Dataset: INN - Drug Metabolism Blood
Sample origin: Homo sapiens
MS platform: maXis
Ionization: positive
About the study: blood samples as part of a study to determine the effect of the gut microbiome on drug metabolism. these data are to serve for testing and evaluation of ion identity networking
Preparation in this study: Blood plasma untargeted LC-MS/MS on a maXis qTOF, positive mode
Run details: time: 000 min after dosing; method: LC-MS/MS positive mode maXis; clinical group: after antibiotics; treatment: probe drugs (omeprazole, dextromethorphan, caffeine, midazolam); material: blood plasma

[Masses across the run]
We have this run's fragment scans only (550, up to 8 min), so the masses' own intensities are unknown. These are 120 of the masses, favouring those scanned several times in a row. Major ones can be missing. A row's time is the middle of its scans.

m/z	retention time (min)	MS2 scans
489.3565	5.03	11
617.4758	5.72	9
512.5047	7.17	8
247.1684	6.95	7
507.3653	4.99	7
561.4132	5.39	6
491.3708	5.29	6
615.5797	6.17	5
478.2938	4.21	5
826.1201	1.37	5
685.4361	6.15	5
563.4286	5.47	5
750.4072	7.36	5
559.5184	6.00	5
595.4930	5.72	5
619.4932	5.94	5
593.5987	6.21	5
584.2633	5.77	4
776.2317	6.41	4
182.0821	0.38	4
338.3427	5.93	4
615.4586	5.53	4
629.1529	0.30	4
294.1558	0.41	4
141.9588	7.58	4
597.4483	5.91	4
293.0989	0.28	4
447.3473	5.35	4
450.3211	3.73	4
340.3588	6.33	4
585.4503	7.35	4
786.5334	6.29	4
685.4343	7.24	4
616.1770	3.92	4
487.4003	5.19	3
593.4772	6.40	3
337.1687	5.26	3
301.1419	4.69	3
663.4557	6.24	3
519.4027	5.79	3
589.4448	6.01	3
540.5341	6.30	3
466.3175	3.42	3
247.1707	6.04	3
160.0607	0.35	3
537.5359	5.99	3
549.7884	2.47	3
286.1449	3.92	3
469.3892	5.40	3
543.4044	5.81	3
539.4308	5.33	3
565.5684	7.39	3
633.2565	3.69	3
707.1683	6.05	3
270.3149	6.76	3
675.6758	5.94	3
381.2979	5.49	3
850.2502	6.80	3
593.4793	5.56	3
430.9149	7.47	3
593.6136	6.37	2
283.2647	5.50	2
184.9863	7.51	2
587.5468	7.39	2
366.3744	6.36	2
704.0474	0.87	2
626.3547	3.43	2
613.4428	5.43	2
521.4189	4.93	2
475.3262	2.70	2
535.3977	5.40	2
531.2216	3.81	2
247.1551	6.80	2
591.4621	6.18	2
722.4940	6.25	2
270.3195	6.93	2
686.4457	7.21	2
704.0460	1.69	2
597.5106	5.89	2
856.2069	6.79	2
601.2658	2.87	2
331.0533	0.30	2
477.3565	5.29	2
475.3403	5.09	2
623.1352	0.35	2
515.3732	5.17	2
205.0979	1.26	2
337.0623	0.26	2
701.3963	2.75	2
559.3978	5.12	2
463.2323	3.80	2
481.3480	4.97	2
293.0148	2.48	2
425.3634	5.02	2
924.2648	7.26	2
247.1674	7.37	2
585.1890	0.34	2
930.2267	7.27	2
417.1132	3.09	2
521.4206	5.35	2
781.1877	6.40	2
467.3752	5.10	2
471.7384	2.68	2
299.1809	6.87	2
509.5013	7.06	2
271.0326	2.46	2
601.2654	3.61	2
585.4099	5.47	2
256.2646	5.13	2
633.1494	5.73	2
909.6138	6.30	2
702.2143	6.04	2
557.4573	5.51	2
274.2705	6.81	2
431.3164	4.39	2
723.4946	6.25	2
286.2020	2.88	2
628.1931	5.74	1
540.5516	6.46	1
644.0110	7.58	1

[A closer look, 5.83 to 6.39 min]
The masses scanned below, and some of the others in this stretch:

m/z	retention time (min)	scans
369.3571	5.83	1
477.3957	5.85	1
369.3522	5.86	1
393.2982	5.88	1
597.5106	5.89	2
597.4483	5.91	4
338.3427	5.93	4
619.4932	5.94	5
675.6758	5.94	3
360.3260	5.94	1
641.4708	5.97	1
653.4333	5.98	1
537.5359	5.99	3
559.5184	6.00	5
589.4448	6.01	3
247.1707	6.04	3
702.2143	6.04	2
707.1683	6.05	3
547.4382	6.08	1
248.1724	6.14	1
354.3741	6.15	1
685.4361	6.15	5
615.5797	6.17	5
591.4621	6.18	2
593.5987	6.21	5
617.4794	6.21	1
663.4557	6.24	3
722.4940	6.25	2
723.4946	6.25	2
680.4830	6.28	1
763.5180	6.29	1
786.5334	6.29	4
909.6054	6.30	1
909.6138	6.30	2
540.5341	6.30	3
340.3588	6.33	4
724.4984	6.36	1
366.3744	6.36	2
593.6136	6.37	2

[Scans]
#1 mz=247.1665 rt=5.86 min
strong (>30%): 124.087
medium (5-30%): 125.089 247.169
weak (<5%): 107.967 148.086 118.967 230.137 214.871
Ion formula C12H19N6+; adduct and structure open. A better scan would help confirm this. Estimated probability 0.96.
Annotated peaks:
  m/z 247.169 C12H19N6+ precursor
  m/z 124.087 C6H10N3+

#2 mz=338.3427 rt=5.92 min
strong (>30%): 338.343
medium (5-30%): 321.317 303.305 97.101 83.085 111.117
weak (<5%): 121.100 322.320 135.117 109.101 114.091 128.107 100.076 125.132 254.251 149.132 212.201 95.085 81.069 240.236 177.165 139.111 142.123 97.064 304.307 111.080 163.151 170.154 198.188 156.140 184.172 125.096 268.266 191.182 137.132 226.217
Lipid FA 22:1 amide (C22H43NO, [M+H]+), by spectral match. Class: fatty acid amide.
Annotated peaks:
  m/z 338.343 C22H44NO+ precursor
  m/z 321.317 C22H41O+ (NH3 lost)
  m/z 303.305 C22H39+ (H2O + NH3 lost)
  m/z 268.266 C17H34NO+ (C5H10 lost)
  m/z 226.217 C14H28NO+
  m/z 212.201 C13H26NO+
  m/z 198.188 C12H24NO+
  m/z 184.172 C11H22NO+
  m/z 177.165 C13H21+
  m/z 170.154 C10H20NO+
  m/z 156.140 C9H18NO+
  m/z 149.132 C11H17+
  m/z 142.123 C8H16NO+
  m/z 139.111 C9H15O+
  m/z 137.132 C10H17+
  m/z 135.117 C10H15+
  m/z 128.107 C7H14NO+
  m/z 125.132 C9H17+
  m/z 125.096 C8H13O+
  m/z 121.100 C9H13+
  m/z 114.091 C6H12NO+
  m/z 111.117 C8H15+
  m/z 111.080 C7H11O+
  m/z 109.101 C8H13+
  m/z 100.076 C5H10NO+
  m/z 97.101 C7H13+
  m/z 97.064 C6H9O+
  m/z 95.085 C7H11+
  m/z 83.085 C6H11+
  m/z 81.069 C6H9+

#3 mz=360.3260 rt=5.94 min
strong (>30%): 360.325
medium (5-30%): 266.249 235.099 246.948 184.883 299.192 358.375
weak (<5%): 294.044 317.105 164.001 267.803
Comes out with scan 2, and together they fit one molecule, C22H43NO, as [M+H]+ there and [M+Na]+ here. That would make the ion C22H43NNaO+.

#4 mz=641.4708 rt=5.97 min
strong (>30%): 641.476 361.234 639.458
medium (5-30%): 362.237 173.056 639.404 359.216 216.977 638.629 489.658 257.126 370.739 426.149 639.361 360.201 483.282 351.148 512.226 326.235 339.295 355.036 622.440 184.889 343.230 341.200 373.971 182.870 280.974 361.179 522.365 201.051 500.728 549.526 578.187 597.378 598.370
Ion formula probably C40H65O6+. A better scan would help confirm this.

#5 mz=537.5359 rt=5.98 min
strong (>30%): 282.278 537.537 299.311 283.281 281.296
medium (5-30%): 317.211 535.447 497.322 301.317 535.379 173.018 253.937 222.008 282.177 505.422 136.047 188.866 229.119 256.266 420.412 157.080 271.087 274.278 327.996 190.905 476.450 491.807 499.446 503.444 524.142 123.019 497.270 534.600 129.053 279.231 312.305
Ion formula probably C34H69N2O2+.

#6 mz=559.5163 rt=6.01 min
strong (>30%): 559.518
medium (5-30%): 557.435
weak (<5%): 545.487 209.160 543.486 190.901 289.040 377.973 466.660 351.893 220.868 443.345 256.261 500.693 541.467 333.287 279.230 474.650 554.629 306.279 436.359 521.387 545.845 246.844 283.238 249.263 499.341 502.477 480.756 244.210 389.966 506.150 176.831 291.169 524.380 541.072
Ion formula probably C34H68N2NaO2+. This ion alone may not settle the call.

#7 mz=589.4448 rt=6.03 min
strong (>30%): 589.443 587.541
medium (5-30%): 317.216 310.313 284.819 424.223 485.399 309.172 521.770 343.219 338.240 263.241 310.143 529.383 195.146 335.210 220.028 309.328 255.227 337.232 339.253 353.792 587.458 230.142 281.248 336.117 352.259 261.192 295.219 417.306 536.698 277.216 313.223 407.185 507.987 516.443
Ion formula probably C34H62NaO6+. This ion alone may not settle the call.

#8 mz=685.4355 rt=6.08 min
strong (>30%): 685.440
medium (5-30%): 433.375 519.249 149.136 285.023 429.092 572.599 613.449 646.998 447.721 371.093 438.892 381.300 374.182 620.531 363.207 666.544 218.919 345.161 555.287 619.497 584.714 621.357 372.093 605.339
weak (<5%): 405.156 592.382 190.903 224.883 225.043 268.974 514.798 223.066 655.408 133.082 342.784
Ion formula probably C42H63NaO4P+. This ion alone may not settle the call.

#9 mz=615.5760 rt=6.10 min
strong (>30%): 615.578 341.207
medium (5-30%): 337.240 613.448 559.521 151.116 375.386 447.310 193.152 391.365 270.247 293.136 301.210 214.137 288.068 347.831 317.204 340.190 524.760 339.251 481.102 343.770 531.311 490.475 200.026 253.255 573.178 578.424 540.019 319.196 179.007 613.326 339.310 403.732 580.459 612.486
Ion formula probably C38H76N2NaO2+. This ion alone may not settle the call.

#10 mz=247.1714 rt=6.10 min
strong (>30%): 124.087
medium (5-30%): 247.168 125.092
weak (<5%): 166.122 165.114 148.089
Possibly a dimer of the ion at 124.087. Candidate ion formulas, none certain: C16H23O2+ 0.24.

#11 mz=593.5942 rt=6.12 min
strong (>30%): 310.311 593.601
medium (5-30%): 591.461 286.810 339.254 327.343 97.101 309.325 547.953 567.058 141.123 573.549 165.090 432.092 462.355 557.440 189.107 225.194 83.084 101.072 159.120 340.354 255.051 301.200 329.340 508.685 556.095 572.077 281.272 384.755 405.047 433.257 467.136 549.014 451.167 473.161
Ion formula probably C38H77N2O2+. A better scan would help confirm this.

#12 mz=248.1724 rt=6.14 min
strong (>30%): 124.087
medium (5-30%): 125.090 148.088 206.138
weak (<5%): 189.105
Ion formula probably C12H19N6+. The selected precursor is its M+1 isotope peak. Estimated probability 0.86.

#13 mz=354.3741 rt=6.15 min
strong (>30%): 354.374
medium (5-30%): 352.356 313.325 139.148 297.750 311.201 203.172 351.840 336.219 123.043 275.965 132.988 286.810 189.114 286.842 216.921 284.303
Ion formula probably C23H48NO+. A better scan would help confirm this.

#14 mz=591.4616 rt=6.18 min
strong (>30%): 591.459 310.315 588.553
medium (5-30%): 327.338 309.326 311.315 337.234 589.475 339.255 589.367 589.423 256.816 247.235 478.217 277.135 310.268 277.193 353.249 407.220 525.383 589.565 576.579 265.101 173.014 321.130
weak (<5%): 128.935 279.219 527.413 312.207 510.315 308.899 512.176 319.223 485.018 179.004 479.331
Ion formula probably C36H63O6+. A better scan would help confirm this. Much of the strong signal is not assigned to this ion.

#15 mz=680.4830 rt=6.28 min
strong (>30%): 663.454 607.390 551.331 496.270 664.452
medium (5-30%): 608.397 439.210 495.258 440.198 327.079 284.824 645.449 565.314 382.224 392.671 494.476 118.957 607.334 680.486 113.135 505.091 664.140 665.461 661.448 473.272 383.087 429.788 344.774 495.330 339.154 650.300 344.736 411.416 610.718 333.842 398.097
Ion formula probably C42H67NO4P+. Estimated probability 0.58. Class: Organic phosphoric acids and derivatives.
Annotated peaks:
  m/z 680.486 C42H67NO4P+ precursor
  m/z 664.452 C41H63NO4P+ (CH4 lost)
  m/z 663.454 C42H64O4P+ (NH3 lost)
  m/z 645.449 C42H62O3P+ (H2O + NH3 lost)
  m/z 607.390 C38H56O4P+ (C4H11N lost)
  m/z 551.331 C34H48O4P+
  m/z 494.476 C35H60N+
  m/z 440.198 C25H31NO4P+

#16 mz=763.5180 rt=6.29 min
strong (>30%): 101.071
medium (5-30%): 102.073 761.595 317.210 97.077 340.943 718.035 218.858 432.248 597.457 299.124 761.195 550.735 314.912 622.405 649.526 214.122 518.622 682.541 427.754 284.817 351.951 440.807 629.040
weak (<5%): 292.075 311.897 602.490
Ion formula probably C42H77NaO8P+. This ion alone may not settle the call. Much of the strong signal is not assigned to this ion.

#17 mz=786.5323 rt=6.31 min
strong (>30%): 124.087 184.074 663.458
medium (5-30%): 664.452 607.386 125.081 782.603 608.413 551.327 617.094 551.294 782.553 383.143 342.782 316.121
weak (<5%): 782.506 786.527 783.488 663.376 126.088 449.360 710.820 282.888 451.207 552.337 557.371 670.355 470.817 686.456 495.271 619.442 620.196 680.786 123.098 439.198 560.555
Ion formula probably C42H77NO10P+. A better scan would help confirm this. Estimated probability 0.74.
Annotated peaks:
  m/z 786.527 C42H77NO10P+ precursor
  m/z 663.458 C35H68O9P+
  m/z 551.294 C26H48O10P+
  m/z 449.360 C28H49O4+

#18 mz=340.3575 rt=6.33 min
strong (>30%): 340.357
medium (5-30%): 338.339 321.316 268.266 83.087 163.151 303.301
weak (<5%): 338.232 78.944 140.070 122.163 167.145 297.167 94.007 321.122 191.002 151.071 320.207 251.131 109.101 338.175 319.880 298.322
Ion formula probably C22H46NO+. A better scan would help confirm this.

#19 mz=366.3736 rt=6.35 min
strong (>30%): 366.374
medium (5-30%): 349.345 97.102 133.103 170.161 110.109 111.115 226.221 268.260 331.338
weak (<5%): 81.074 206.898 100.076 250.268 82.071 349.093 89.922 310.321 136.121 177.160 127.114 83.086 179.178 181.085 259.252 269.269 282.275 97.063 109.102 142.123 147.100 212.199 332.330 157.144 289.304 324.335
Tentatively the lipid FA 24:1 amide (C24H47NO, [M+H]+). Estimated probability 0.56.
Annotated peaks:
  m/z 366.374 C24H48NO+ precursor
  m/z 349.345 C24H45O+ (NH3 lost)
  m/z 332.330 C23H42N+
  m/z 331.338 C24H43+ (H2O + NH3 lost)
  m/z 212.199 C13H26NO+
  m/z 179.178 C13H23+
  m/z 142.123 C8H16NO+
  m/z 133.103 C10H13+
  m/z 111.115 C8H15+
  m/z 109.102 C8H13+
  m/z 100.076 C5H10NO+
  m/z 97.102 C7H13+
  m/z 97.063 C6H9O+
  m/z 83.086 C6H11+

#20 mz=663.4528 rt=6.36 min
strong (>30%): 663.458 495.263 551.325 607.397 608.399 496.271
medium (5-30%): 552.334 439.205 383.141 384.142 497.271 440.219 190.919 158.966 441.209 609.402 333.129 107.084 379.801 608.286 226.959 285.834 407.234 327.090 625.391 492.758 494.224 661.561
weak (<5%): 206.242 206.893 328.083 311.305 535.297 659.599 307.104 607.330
Formula C42H63O4P, ion [M+H]+. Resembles Tris(2,4-di-tert-butylphenyl)phosphate (CC(C)(C)c1cc(C(C)(C)C)ccc1OP(=O)(Oc1ccc(C(C)(C)C)cc1C(C)(C)C)Oc1ccc(C(C)(C)C)cc1C(C)(C)C) but not peak for peak; possibly an isomer. Class: Organic acids and derivatives / Organic phosphoric acids and derivatives.
Annotated peaks:
  m/z 663.458 C42H64O4P+ precursor
  m/z 607.397 C38H56O4P+ (C4H8 lost)
  m/z 551.325 C34H48O4P+
  m/z 495.263 C30H40O4P+
  m/z 439.205 C26H32O4P+
  m/z 383.141 C22H24O4P+

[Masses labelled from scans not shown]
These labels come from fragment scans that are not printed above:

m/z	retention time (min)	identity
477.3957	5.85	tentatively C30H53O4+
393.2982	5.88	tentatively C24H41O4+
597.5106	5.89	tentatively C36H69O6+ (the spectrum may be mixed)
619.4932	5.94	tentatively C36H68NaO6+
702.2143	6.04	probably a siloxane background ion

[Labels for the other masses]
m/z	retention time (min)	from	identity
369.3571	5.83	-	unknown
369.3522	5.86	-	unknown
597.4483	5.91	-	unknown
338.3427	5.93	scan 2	putatively FA 22:1 amide, C22H43NO [M+H]+, usually a lab contaminant
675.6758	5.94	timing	probably [2M+H]+ of the molecule that gives 338.3427 (putatively FA 22:1 amide), usually a lab contaminant
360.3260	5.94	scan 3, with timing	probably [M+Na]+ of the molecule that gives 338.3427 (putatively FA 22:1 amide), usually a lab contaminant
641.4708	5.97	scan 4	tentatively C40H65O6+
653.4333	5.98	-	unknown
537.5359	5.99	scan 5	tentatively C34H69N2O2+
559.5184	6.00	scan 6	tentatively C34H68N2NaO2+
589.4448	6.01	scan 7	tentatively C34H62NaO6+
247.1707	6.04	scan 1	probably C12H19N6+
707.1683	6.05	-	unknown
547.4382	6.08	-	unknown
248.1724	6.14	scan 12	perhaps an isotope peak of C12H19N6+
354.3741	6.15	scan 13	tentatively C23H48NO+
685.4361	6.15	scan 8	tentatively C42H63NaO4P+
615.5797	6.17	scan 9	tentatively C38H76N2NaO2+
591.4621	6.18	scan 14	tentatively C36H63O6+ (the spectrum may be mixed)
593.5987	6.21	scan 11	tentatively C38H77N2O2+
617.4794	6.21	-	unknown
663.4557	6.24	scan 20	tentatively Tris(2,4-di-tert-butylphenyl)phosphate or an isomer, C42H63O4P [M+H]+, usually a lab contaminant
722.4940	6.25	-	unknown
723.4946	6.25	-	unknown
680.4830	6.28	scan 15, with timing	probably [M+NH4]+ of the molecule that gives 663.4557 (tentatively Tris(2,4-di-tert-butylphenyl)phosphate or an isomer), usually a lab contaminant
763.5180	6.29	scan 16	tentatively C42H77NaO8P+ (the spectrum may be mixed)
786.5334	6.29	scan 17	tentatively C42H77NO10P+
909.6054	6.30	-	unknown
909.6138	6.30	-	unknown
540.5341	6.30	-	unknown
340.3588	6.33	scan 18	tentatively C22H46NO+
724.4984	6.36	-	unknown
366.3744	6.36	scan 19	tentatively FA 24:1 amide, C24H47NO [M+H]+, usually a lab contaminant
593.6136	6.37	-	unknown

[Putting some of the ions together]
- At 5.93 min, 3 masses probably come from one molecule, putatively FA 22:1 amide (C22H43NO), usually a lab contaminant: 338.3427 [M+H]+, 360.3260 [M+Na]+ and 675.6758 [2M+H]+.
- At 6.24 min, 2 masses probably come from one molecule, tentatively Tris(2,4-di-tert-butylphenyl)phosphate or an isomer (C42H63O4P), usually a lab contaminant: 663.4557 [M+H]+ and 680.4830 [M+NH4]+.